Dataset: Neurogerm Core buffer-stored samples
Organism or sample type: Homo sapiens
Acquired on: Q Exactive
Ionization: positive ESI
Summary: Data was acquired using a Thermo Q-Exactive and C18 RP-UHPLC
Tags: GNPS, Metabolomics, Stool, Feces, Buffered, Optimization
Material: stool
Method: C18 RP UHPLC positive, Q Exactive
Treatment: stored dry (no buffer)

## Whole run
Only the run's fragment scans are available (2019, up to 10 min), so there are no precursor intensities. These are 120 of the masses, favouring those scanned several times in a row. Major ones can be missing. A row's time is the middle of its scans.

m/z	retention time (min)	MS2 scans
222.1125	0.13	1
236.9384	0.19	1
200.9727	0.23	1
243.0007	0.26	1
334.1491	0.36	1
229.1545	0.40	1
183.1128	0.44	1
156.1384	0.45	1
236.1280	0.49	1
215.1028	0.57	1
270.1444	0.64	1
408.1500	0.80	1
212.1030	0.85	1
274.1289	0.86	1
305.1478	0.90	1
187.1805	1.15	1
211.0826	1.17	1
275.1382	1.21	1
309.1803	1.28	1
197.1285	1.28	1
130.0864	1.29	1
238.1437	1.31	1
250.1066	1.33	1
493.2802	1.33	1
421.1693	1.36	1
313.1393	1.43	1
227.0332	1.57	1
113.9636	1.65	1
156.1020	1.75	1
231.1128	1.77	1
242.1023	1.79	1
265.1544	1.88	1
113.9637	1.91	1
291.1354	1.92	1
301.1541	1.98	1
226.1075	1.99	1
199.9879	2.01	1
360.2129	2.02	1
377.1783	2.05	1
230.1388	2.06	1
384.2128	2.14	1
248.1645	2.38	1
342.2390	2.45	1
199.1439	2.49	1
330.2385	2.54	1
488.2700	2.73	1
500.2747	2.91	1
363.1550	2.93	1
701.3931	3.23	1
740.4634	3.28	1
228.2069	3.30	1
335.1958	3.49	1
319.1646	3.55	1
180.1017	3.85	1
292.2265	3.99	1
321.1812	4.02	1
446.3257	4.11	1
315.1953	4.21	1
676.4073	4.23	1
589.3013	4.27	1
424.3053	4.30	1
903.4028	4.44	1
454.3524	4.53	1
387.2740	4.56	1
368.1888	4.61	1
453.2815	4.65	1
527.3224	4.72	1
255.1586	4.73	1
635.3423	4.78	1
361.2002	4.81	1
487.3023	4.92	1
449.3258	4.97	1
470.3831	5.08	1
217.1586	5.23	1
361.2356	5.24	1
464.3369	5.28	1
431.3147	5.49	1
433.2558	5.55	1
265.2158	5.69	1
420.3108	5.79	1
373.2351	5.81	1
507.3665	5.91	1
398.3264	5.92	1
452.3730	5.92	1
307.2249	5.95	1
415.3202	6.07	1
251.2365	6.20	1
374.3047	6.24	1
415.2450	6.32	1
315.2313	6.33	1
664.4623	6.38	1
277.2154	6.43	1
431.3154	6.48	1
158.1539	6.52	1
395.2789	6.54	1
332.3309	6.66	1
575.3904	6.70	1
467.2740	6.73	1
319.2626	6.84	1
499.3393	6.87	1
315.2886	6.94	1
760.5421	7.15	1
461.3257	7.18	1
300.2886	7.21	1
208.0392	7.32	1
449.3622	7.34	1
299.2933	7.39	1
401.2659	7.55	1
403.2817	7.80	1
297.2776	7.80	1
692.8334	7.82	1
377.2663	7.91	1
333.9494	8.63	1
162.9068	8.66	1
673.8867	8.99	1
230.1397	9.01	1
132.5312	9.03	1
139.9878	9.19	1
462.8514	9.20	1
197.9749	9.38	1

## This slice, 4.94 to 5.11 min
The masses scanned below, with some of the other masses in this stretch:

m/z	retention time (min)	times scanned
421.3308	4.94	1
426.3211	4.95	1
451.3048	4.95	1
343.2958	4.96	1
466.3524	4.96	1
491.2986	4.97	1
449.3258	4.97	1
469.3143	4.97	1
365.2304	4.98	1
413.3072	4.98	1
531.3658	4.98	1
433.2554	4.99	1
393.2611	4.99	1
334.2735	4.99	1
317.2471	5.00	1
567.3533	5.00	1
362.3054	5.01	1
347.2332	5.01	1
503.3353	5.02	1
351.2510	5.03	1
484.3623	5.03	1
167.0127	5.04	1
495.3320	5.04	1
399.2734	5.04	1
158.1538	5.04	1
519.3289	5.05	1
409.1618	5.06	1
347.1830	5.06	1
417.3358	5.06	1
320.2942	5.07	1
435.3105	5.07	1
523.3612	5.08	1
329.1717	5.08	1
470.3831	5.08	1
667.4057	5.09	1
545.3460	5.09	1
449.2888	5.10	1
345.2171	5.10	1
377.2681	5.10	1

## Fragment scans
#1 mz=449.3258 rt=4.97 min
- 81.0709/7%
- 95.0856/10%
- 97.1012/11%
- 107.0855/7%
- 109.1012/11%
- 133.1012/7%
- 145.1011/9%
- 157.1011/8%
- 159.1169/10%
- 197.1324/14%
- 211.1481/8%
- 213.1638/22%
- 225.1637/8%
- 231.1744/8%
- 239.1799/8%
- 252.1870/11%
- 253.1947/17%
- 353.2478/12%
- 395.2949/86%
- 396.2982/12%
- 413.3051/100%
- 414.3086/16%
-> Ion formula C27H45O5+; adduct and structure open. Confidence 1.00. Class: Steroids and steroid derivatives.
Assigned peaks: m/z 413.3051 C27H41O3+; m/z 395.2949 C27H39O2+; m/z 353.2478 C24H33O2+; m/z 239.1799 C18H23+; m/z 231.1744 C16H23O+; m/z 225.1637 C17H21+; m/z 213.1638 C16H21+; m/z 211.1481 C16H19+; m/z 197.1324 C15H17+; m/z 159.1169 C12H15+; m/z 157.1011 C12H13+; m/z 145.1011 C11H13+; m/z 133.1012 C10H13+; m/z 109.1012 C8H13+; m/z 107.0855 C8H11+; m/z 97.1012 C7H13+; m/z 95.0856 C7H11+

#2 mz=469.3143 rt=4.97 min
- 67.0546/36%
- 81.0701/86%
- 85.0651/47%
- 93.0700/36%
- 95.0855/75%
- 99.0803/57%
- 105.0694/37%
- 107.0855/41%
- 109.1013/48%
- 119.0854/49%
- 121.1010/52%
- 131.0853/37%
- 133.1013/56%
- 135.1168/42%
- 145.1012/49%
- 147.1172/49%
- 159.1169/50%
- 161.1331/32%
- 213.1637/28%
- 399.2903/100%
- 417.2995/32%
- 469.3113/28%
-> Tentative composition C26H45O7+. This ion alone may not settle the call. Confidence 0.71.
Assigned peaks: m/z 469.3113 C26H45O7+ (precursor); m/z 213.1637 C16H21+; m/z 161.1331 C12H17+; m/z 159.1169 C12H15+; m/z 147.1172 C11H15+; m/z 145.1012 C11H13+; m/z 135.1168 C10H15+; m/z 133.1013 C10H13+; m/z 131.0853 C10H11+; m/z 121.1010 C9H13+; m/z 119.0854 C9H11+; m/z 109.1013 C8H13+; m/z 107.0855 C8H11+; m/z 105.0694 C8H9+; m/z 99.0803 C6H11O+; m/z 95.0855 C7H11+; m/z 93.0700 C7H9+; m/z 85.0651 C5H9O+; m/z 81.0701 C6H9+; m/z 67.0546 C5H7+

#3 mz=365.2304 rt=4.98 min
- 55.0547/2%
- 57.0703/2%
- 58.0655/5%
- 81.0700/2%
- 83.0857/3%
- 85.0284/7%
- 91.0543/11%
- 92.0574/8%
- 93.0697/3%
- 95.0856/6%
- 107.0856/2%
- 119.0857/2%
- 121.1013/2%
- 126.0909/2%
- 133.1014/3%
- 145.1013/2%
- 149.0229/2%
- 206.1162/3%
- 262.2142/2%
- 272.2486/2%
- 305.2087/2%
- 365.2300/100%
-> Losses from the precursor: C2H4O2 to 305.2087. Fragments with one fitting formula: 145.1013 C11H13+, 133.1014 C10H13+, 121.1013 C9H13+, 119.0857 C9H11+, 107.0856 C8H11+, 95.0856 C7H11+, 93.0697 C7H9+, 91.0543 C7H7+, 85.0284 C4H5O2+, 83.0857 C6H11+, 81.0700 C6H9+, 58.0655 C3H8N+, 57.0703 C4H9+, 55.0547 C4H7+. No formula scored well. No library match.

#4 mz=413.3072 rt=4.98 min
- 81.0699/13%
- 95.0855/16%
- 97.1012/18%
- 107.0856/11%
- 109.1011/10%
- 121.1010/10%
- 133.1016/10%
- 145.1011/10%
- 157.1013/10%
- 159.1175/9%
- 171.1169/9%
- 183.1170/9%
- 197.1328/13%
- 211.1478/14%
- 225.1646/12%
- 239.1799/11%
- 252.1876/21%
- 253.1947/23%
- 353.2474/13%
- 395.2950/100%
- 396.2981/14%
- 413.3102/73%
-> Fragments with one fitting formula: 171.1169 C13H15+, 159.1175 C12H15+, 157.1013 C12H13+, 145.1011 C11H13+, 133.1016 C10H13+, 121.1010 C9H13+, 109.1011 C8H13+, 107.0856 C8H11+, 97.1012 C7H13+, 95.0855 C7H11+, 81.0699 C6H9+. No formula scored well. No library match.

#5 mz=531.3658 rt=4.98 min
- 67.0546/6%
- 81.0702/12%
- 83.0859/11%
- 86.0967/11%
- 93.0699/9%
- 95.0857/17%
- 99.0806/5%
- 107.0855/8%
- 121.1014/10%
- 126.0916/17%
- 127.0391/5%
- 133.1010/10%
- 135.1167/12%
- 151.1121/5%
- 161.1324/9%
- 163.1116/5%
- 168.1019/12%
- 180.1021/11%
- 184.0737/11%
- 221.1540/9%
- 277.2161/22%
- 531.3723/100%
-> Fragments with one fitting formula: 161.1324 C12H17+, 151.1121 C10H15O+, 135.1167 C10H15+, 133.1010 C10H13+, 127.0391 C6H7O3+, 126.0916 C7H12NO+, 121.1014 C9H13+, 107.0855 C8H11+, 99.0806 C6H11O+, 95.0857 C7H11+, 93.0699 C7H9+, 86.0967 C5H12N+, 83.0859 C6H11+, 81.0702 C6H9+, 67.0546 C5H7+. No formula scored well. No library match.

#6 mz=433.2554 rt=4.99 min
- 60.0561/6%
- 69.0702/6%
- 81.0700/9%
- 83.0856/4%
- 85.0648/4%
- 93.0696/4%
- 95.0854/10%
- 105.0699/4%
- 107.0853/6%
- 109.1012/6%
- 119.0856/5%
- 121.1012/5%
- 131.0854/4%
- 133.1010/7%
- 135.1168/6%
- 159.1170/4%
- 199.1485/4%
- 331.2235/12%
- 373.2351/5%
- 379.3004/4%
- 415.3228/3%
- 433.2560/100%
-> Tentative composition C23H38NaO6+. Confidence 0.60.
Assigned peaks: m/z 433.2560 C23H38NaO6+ (precursor); m/z 373.2351 C21H34NaO4+; m/z 331.2235 C19H32NaO3+; m/z 199.1485 C15H19+; m/z 159.1170 C12H15+; m/z 135.1168 C10H15+; m/z 133.1010 C10H13+; m/z 131.0854 C10H11+; m/z 121.1012 C9H13+; m/z 119.0856 C9H11+; m/z 109.1012 C8H13+; m/z 107.0853 C8H11+; m/z 105.0699 C8H9+; m/z 95.0854 C7H11+; m/z 93.0696 C7H9+; m/z 85.0648 C5H9O+; m/z 83.0856 C6H11+; m/z 81.0700 C6H9+; m/z 69.0702 C5H9+

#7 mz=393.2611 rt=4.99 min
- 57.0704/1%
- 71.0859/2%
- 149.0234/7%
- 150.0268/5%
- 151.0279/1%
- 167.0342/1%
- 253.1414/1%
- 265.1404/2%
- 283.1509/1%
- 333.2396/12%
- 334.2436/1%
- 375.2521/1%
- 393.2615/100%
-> C21H38NaO5+; most likely C21H38O5 as [M+Na]+. No structure assigned. Confidence 0.98.
Assigned peaks: m/z 393.2615 C21H38NaO5+ (precursor); m/z 375.2521 C21H36NaO4+; m/z 333.2396 C19H34NaO3+; m/z 283.1509 C13H24NaO5+; m/z 265.1404 C13H22NaO4+; m/z 253.1414 C12H22NaO4+; m/z 71.0859 C5H11+; m/z 57.0704 C4H9+
Possible structures for C21H38O5 [M+Na]+ (probability): 1,4r-diacetoxy-2r-hydroxy-n-heptadeca-16-ene, C=CCCCCCCCCCCCC(CC(O)COC(C)=O)OC(C)=O (0.05); [(2R,4R)-2-acetyloxy-1-hydroxyheptadec-16-en-4-yl] acetate, C=CCCCCCCCCCCCC(CC(CO)OC(C)=O)OC(C)=O (0.03); not listed (0.92)

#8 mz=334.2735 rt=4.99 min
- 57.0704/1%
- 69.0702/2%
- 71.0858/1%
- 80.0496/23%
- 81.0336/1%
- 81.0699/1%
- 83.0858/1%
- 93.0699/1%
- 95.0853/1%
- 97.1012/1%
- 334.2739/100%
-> Likely 16-pyridin-1-ium-1-ylhexadecanoic acid, O=C(O)CCCCCCCCCCCCCCC[n+]1ccccc1 or a close isomer (C21H36NO2, [M]+). Confidence 0.72.
Assigned peaks: m/z 334.2739 C21H36NO2+ (precursor); m/z 95.0853 C7H11+; m/z 83.0858 C6H11+; m/z 81.0699 C6H9+; m/z 80.0496 C5H6N+; m/z 69.0702 C5H9+; m/z 57.0704 C4H9+

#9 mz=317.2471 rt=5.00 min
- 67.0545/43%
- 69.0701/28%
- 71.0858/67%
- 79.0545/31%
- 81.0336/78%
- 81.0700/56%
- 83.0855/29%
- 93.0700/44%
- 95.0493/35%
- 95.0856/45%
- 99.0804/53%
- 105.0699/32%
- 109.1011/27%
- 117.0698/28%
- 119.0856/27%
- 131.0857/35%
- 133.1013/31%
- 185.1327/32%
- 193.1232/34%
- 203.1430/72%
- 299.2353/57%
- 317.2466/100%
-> Ion formula C21H33O2+; adduct and structure open. Confidence 0.99.
Assigned peaks: m/z 317.2466 C21H33O2+ (precursor); m/z 299.2353 C21H31O+; m/z 203.1430 C14H19O+; m/z 193.1232 C12H17O2+; m/z 185.1327 C14H17+; m/z 133.1013 C10H13+; m/z 131.0857 C10H11+; m/z 119.0856 C9H11+; m/z 117.0698 C9H9+; m/z 109.1011 C8H13+; m/z 105.0699 C8H9+; m/z 99.0804 C6H11O+; m/z 95.0856 C7H11+; m/z 95.0493 C6H7O+; m/z 93.0700 C7H9+; m/z 83.0855 C6H11+; m/z 81.0700 C6H9+; m/z 81.0336 C5H5O+; m/z 79.0545 C6H7+; m/z 71.0858 C5H11+; m/z 69.0701 C5H9+; m/z 67.0545 C5H7+

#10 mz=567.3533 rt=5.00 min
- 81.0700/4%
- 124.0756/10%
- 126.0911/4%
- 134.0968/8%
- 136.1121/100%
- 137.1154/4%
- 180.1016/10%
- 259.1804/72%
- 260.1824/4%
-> Fragments with one fitting formula: 136.1121 C9H14N+, 134.0968 C9H12N+. No formula scored well. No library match.

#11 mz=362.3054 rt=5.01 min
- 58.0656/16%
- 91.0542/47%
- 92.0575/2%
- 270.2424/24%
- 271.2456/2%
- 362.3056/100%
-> Ion formula C23H40NO2+; adduct and structure open. Confidence 1.00. Class: Benzene and substituted derivatives.
Assigned peaks: m/z 362.3056 C23H40NO2+ (precursor); m/z 270.2424 C16H32NO2+; m/z 91.0542 C7H7+; m/z 58.0656 C3H8N+

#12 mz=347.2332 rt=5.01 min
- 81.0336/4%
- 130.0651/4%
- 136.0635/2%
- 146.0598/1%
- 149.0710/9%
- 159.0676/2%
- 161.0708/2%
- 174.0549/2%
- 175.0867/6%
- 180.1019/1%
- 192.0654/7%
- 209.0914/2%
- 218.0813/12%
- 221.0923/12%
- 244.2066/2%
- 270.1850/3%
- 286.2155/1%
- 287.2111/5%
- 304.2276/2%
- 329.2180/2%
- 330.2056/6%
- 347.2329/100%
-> C20H31N2O3+; most likely C20H30N2O3 as [M+H]+. No structure assigned. Confidence 0.89.
Assigned peaks: m/z 347.2329 C20H31N2O3+ (precursor); m/z 330.2056 C20H28NO3+; m/z 304.2276 C19H30NO2+; m/z 287.2111 C18H27N2O+; m/z 286.2155 C19H28NO+; m/z 270.1850 C18H24NO+; m/z 244.2066 C17H26N+; m/z 221.0923 C11H13N2O3+; m/z 218.0813 C12H12NO3+; m/z 209.0914 C10H13N2O3+; m/z 192.0654 C10H10NO3+; m/z 180.1019 C10H14NO2+; m/z 175.0867 C10H11N2O+; m/z 174.0549 C10H8NO2+; m/z 161.0708 C9H9N2O+; m/z 159.0676 C10H9NO+•; m/z 149.0710 C8H9N2O+; m/z 146.0598 C9H8NO+; m/z 136.0635 C7H8N2O+•; m/z 130.0651 C9H8N+; m/z 81.0336 C5H5O+

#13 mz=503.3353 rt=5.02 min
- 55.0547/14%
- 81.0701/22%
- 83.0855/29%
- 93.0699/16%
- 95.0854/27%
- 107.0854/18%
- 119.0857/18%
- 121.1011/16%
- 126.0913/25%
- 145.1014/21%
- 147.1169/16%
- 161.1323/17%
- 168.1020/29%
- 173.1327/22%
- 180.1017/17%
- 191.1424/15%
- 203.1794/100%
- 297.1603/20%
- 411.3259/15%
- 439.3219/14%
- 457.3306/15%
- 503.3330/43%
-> C30H47O6+; most likely C30H46O6 as [M+H]+. No structure assigned. Confidence 0.73.
Assigned peaks: m/z 503.3330 C30H47O6+ (precursor); m/z 457.3306 C29H45O4+; m/z 439.3219 C29H43O3+; m/z 411.3259 C28H43O2+; m/z 203.1794 C15H23+; m/z 191.1424 C13H19O+; m/z 173.1327 C13H17+; m/z 161.1323 C12H17+; m/z 147.1169 C11H15+; m/z 145.1014 C11H13+; m/z 121.1011 C9H13+; m/z 119.0857 C9H11+; m/z 107.0854 C8H11+; m/z 95.0854 C7H11+; m/z 93.0699 C7H9+; m/z 83.0855 C6H11+; m/z 81.0701 C6H9+; m/z 55.0547 C4H7+
Possible structures for C30H46O6 [M+H]+ (probability): Medicagenic acid, CC1(C)CCC2(C(=O)O)CCC3(C)C(=CCC4C5(C)CC(O)C(O)C(C)(C(=O)O)C5CCC43C)C2C1 (0.11); not listed (0.89)

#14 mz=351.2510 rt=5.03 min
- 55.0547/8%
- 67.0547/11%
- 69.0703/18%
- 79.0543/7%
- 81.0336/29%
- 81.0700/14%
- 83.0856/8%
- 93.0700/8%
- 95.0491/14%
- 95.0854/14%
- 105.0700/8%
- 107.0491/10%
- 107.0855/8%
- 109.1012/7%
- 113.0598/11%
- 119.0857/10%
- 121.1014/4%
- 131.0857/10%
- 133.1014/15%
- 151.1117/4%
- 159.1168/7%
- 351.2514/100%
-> Tentative formulas, best first: C21H35O4+, score 0.53. Top candidate: [M+H]+ of C21H34O4. Under C21H35O4+: fragment formulas: 159.1168 C12H15+, 151.1117 C10H15O+, 133.1014 C10H13+, 131.0857 C10H11+, 121.1014 C9H13+, 119.0857 C9H11+, 113.0598 C6H9O2+, 109.1012 C8H13+, 107.0855 C8H11+, 107.0491 C7H7O+, 105.0700 C8H9+, 95.0854 C7H11+, 95.0491 C6H7O+, 93.0700 C7H9+, 83.0856 C6H11+, 81.0700 C6H9+, 81.0336 C5H5O+, 79.0543 C6H7+, 69.0703 C5H9+, 67.0547 C5H7+, 55.0547 C4H7+. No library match.

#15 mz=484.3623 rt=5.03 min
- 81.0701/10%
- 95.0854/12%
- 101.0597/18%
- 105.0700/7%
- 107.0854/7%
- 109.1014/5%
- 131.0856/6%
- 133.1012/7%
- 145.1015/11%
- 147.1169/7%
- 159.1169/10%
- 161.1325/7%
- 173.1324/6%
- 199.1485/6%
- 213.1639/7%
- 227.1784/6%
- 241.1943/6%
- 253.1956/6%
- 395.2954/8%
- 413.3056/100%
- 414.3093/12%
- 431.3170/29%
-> Level 3: related to the [M+NH4]+ ion of trihydroxycholestanoic acid, CC(CCCC(C)C1CCC2C3C(O)CC4CC(O)CCC4(C)C3CC(O)C12C)C(=O)O, with +O (+15.9949 Da). So [M+NH4]+ of C27H46O6. Likely change: an extra oxygen (hydroxylated or oxidized form). The formula is firmer than the structure.
Assigned peaks: m/z 431.3170 C27H43O4+; m/z 413.3056 C27H41O3+; m/z 395.2954 C27H39O2+; m/z 253.1956 C19H25+; m/z 241.1943 C18H25+; m/z 227.1784 C17H23+; m/z 213.1639 C16H21+; m/z 199.1485 C15H19+; m/z 173.1324 C13H17+; m/z 161.1325 C12H17+; m/z 159.1169 C12H15+; m/z 147.1169 C11H15+; m/z 145.1015 C11H13+; m/z 133.1012 C10H13+; m/z 131.0856 C10H11+; m/z 109.1014 C8H13+; m/z 107.0854 C8H11+; m/z 105.0700 C8H9+; m/z 95.0854 C7H11+; m/z 81.0701 C6H9+

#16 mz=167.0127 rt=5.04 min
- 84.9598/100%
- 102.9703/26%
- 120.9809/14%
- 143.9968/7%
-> Likely inorganic or metal-containing ion. Confidence 0.80.

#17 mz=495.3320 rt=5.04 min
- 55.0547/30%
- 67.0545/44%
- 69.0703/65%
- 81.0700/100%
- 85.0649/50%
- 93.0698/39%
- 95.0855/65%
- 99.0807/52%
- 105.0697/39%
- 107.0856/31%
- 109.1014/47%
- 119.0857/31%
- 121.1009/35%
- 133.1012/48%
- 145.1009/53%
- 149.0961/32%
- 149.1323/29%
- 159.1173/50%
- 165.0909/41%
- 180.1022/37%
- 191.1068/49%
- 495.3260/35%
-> Ion formula C28H47O7+; adduct and structure open. Confidence 0.99.
Assigned peaks: m/z 495.3260 C28H47O7+ (precursor); m/z 191.1068 C12H15O2+; m/z 165.0909 C10H13O2+; m/z 159.1173 C12H15+; m/z 149.1323 C11H17+; m/z 149.0961 C10H13O+; m/z 145.1009 C11H13+; m/z 133.1012 C10H13+; m/z 121.1009 C9H13+; m/z 119.0857 C9H11+; m/z 109.1014 C8H13+; m/z 107.0856 C8H11+; m/z 105.0697 C8H9+; m/z 99.0807 C6H11O+; m/z 95.0855 C7H11+; m/z 93.0698 C7H9+; m/z 85.0649 C5H9O+; m/z 81.0700 C6H9+; m/z 69.0703 C5H9+; m/z 67.0545 C5H7+; m/z 55.0547 C4H7+
Possible structures for C28H46O7 [M+H]+ (probability): Pladienolide A, CCC(O)C(C)C1OC1CC(C)C=CC=C(C)C1OC(=O)CC(O)CCC(C)(O)C(O)C=CC1C (0.10); CCC(O)C(C)C1OC1CC(C)C=CC=CC1OC(=O)C(C)C(O)CCC(C)(O)C(O)C=CC1C (0.07); CCC(O)C(C)C1OC1CC(C)(O)C=CC=C(C)C1OC(=O)CC(O)CCC(C)(O)CC=CC1C (0.04); CCC(O)C(C)C1OC1CC(C)C=CC=C(C)C1OC(=O)CC(O)CCC(C)(O)CCC(=O)C1C (0.03); not listed (0.76)

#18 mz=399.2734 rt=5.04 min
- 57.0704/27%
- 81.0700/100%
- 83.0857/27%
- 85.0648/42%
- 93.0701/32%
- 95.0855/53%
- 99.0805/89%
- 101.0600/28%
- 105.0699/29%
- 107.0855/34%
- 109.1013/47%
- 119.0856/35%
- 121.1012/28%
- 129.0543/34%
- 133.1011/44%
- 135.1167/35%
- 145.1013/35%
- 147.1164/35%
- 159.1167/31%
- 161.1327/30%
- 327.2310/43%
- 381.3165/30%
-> C22H39O6+; most likely C22H38O6 as [M+H]+. No structure assigned. Confidence 0.84.
Assigned peaks: m/z 327.2310 C22H31O2+; m/z 161.1327 C12H17+; m/z 159.1167 C12H15+; m/z 147.1164 C11H15+; m/z 145.1013 C11H13+; m/z 135.1167 C10H15+; m/z 133.1011 C10H13+; m/z 129.0543 C6H9O3+; m/z 121.1012 C9H13+; m/z 119.0856 C9H11+; m/z 109.1013 C8H13+; m/z 107.0855 C8H11+; m/z 105.0699 C8H9+; m/z 101.0600 C5H9O2+; m/z 99.0805 C6H11O+; m/z 95.0855 C7H11+; m/z 93.0701 C7H9+; m/z 85.0648 C5H9O+; m/z 83.0857 C6H11+; m/z 81.0700 C6H9+; m/z 57.0704 C4H9+

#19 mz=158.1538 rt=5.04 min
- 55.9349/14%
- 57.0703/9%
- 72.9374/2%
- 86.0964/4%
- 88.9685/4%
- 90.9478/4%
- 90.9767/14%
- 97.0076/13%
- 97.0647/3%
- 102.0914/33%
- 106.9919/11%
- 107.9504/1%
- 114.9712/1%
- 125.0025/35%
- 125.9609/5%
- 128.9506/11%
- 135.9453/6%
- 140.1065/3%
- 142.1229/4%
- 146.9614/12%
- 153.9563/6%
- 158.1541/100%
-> C9H20NO+; most likely C9H19NO as [M+H]+. No structure assigned.

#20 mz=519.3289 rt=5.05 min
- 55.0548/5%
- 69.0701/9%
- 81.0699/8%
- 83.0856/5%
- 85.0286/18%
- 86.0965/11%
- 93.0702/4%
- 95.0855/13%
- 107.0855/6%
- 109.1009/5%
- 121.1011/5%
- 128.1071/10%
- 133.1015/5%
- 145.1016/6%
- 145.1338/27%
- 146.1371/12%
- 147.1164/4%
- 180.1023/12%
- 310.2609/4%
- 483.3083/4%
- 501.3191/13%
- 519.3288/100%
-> Losses from the precursor: H2O to 501.3191, 2 H2O to 483.3083. Fragments with one fitting formula: 147.1164 C11H15+, 145.1338 C7H17N2O+, 145.1016 C11H13+, 133.1015 C10H13+, 128.1071 C7H14NO+, 121.1011 C9H13+, 109.1009 C8H13+, 107.0855 C8H11+, 95.0855 C7H11+, 93.0702 C7H9+, 86.0965 C5H12N+, 85.0286 C4H5O2+, 83.0856 C6H11+, 81.0699 C6H9+, 69.0701 C5H9+, 55.0548 C4H7+. Tentative formulas, best first: C25H47N2O9+, score 0.18; C26H43N6O5+, score 0.09. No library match.

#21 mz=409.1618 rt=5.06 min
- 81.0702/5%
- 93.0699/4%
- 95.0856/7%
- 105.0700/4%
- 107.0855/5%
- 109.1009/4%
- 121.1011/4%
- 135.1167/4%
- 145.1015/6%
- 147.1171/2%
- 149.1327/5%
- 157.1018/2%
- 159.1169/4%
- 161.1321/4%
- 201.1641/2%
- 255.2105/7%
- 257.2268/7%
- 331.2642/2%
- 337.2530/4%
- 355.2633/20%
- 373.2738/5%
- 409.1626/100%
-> Tentative composition C22H26NaO6+. Confidence 0.57.
Assigned peaks: m/z 409.1626 C22H26NaO6+ (precursor); m/z 201.1641 C15H21+; m/z 161.1321 C12H17+; m/z 159.1169 C12H15+; m/z 157.1018 C12H13+; m/z 149.1327 C11H17+; m/z 147.1171 C11H15+; m/z 145.1015 C11H13+; m/z 135.1167 C10H15+; m/z 121.1011 C9H13+; m/z 109.1009 C8H13+; m/z 107.0855 C8H11+; m/z 105.0700 C8H9+; m/z 95.0856 C7H11+; m/z 93.0699 C7H9+; m/z 81.0702 C6H9+

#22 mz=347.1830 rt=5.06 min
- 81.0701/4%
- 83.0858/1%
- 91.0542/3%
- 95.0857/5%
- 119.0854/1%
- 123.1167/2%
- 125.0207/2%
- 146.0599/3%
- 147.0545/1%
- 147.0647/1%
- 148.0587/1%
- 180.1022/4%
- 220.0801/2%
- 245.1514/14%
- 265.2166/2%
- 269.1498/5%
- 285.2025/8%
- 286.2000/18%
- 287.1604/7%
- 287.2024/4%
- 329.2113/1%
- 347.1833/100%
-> Fragments with one fitting formula: 123.1167 C9H15+, 119.0854 C9H11+, 95.0857 C7H11+, 91.0542 C7H7+, 83.0858 C6H11+, 81.0701 C6H9+. No formula scored well. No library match.

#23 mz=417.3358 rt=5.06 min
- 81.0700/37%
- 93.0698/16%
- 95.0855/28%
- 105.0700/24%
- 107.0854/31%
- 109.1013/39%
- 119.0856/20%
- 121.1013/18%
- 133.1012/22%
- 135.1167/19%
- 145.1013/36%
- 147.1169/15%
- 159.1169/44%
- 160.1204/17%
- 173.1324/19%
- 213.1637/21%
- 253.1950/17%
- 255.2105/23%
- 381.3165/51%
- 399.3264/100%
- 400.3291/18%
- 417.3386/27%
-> Ion formula C27H45O3+; adduct and structure open. Confidence 1.00. Class: Steroids and steroid derivatives.
Assigned peaks: m/z 417.3386 C27H45O3+ (precursor); m/z 399.3264 C27H43O2+; m/z 381.3165 C27H41O+; m/z 255.2105 C19H27+; m/z 213.1637 C16H21+; m/z 173.1324 C13H17+; m/z 159.1169 C12H15+; m/z 147.1169 C11H15+; m/z 145.1013 C11H13+; m/z 135.1167 C10H15+; m/z 133.1012 C10H13+; m/z 121.1013 C9H13+; m/z 119.0856 C9H11+; m/z 109.1013 C8H13+; m/z 107.0854 C8H11+; m/z 105.0700 C8H9+; m/z 95.0855 C7H11+; m/z 93.0698 C7H9+; m/z 81.0700 C6H9+

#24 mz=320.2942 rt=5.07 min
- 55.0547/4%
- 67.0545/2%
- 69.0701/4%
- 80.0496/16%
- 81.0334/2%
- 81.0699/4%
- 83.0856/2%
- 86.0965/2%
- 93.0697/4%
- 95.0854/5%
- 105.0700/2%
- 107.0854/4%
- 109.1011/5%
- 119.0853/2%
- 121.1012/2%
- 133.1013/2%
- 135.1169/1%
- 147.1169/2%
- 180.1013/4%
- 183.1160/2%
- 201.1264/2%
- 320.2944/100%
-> Tentative composition C21H38NO+. Confidence 0.61.
Assigned peaks: m/z 320.2944 C21H38NO+ (precursor); m/z 147.1169 C11H15+; m/z 135.1169 C10H15+; m/z 133.1013 C10H13+; m/z 121.1012 C9H13+; m/z 119.0853 C9H11+; m/z 109.1011 C8H13+; m/z 107.0854 C8H11+; m/z 105.0700 C8H9+; m/z 95.0854 C7H11+; m/z 93.0697 C7H9+; m/z 86.0965 C5H12N+; m/z 83.0856 C6H11+; m/z 81.0699 C6H9+; m/z 81.0334 C5H5O+; m/z 80.0496 C5H6N+; m/z 69.0701 C5H9+; m/z 67.0545 C5H7+; m/z 55.0547 C4H7+
Possible structures for C21H37NO [M+H]+ (probability): CN(C)C1CCC2C3CCC4CC(O)CCC4(C)C3CCC21C (0.14); Funtumidine, CC(O)C1CCC2C3CCC4CC(N)CCC4(C)C3CCC12C (0.07); CC(N)C1CCC2C3CCC4CCCCC4(C)C3C(O)CC12C (0.05); not listed (0.74)

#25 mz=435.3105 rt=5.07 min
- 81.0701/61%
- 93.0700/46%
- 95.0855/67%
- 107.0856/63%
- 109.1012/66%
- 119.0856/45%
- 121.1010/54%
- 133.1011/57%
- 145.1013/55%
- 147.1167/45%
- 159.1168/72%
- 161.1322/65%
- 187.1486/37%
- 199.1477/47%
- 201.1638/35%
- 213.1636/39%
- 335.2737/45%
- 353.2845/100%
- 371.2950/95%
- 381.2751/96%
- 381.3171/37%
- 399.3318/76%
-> Ion formula C26H43O5+; adduct and structure open. Confidence 0.98.
Assigned peaks: m/z 371.2950 C25H39O2+; m/z 353.2845 C25H37O+; m/z 335.2737 C25H35+; m/z 213.1636 C16H21+; m/z 201.1638 C15H21+; m/z 199.1477 C15H19+; m/z 187.1486 C14H19+; m/z 161.1322 C12H17+; m/z 159.1168 C12H15+; m/z 147.1167 C11H15+; m/z 145.1013 C11H13+; m/z 133.1011 C10H13+; m/z 121.1010 C9H13+; m/z 119.0856 C9H11+; m/z 109.1012 C8H13+; m/z 107.0856 C8H11+; m/z 95.0855 C7H11+; m/z 93.0700 C7H9+; m/z 81.0701 C6H9+

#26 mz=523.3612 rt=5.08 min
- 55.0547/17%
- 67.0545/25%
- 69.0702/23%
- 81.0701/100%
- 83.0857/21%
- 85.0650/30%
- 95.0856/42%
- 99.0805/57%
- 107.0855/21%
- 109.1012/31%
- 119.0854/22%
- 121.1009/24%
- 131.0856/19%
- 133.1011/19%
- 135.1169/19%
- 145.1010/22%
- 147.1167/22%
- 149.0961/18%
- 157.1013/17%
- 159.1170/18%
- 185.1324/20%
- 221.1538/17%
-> Tentative formulas, best first: C30H51O7+, score 0.71. Under C30H51O7+: assigned ions: 221.1538 C14H21O2+, 185.1324 C14H17+, 159.1170 C12H15+, 157.1013 C12H13+, 149.0961 C10H13O+, 147.1167 C11H15+, 145.1010 C11H13+, 135.1169 C10H15+, 133.1011 C10H13+, 131.0856 C10H11+, 121.1009 C9H13+, 119.0854 C9H11+, 109.1012 C8H13+, 107.0855 C8H11+, 99.0805 C6H11O+, 95.0856 C7H11+, 85.0650 C5H9O+, 83.0857 C6H11+, 81.0701 C6H9+, 69.0702 C5H9+, 67.0545 C5H7+, 55.0547 C4H7+. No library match.

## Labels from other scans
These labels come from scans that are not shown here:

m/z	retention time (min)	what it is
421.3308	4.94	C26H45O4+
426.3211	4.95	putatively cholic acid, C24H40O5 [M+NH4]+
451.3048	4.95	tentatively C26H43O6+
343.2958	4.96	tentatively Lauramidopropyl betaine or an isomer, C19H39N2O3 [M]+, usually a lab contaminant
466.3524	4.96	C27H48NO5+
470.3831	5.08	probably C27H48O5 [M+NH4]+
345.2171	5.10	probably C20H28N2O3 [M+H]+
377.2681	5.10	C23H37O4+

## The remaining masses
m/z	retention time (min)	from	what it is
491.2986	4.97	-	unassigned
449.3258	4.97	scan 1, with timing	probably [M+H-H2O]+ of the molecule that gives 484.3623 (C27H46O6)
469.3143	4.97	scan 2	tentatively C26H45O7+
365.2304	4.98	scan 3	unassigned
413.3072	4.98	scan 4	unassigned
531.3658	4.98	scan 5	unassigned
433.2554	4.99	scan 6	tentatively C23H38NaO6+
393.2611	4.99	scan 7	probably C21H38O5 [M+Na]+
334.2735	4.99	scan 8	likely 16-pyridin-1-ium-1-ylhexadecanoic acid or an isomer, C21H36NO2 [M]+
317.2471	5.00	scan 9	C21H33O2+
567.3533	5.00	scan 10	unassigned
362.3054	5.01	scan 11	C23H40NO2+
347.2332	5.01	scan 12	probably C20H30N2O3 [M+H]+
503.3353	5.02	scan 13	probably C30H46O6 [M+H]+
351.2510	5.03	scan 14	unassigned
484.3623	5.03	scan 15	probably C27H46O6 [M+NH4]+
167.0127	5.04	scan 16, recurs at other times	probably an inorganic or metal-containing ion (perhaps background, or a peak's tail)
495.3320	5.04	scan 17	C28H47O7+
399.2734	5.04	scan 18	probably C22H38O6 [M+H]+
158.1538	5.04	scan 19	probably C9H19NO [M+H]+
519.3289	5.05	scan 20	unassigned
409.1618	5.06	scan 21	tentatively C22H26NaO6+
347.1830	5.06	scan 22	unassigned
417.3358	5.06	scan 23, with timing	probably [M+H-2H2O]+ of the molecule that gives 470.3831 (C27H48O5)
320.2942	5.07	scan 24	tentatively C21H38NO+
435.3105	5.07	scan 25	C26H43O5+
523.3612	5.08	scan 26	unassigned
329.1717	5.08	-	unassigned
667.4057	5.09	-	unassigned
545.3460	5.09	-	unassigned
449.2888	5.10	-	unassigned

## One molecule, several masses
- At 5.03 min, 2 masses probably come from one molecule, C27H46O6: 484.3623 [M+NH4]+ and 449.3258 [M+H-H2O]+.
- At 5.08 min, 2 masses probably come from one molecule, C27H48O5: 470.3831 [M+NH4]+ and 417.3358 [M+H-2H2O]+.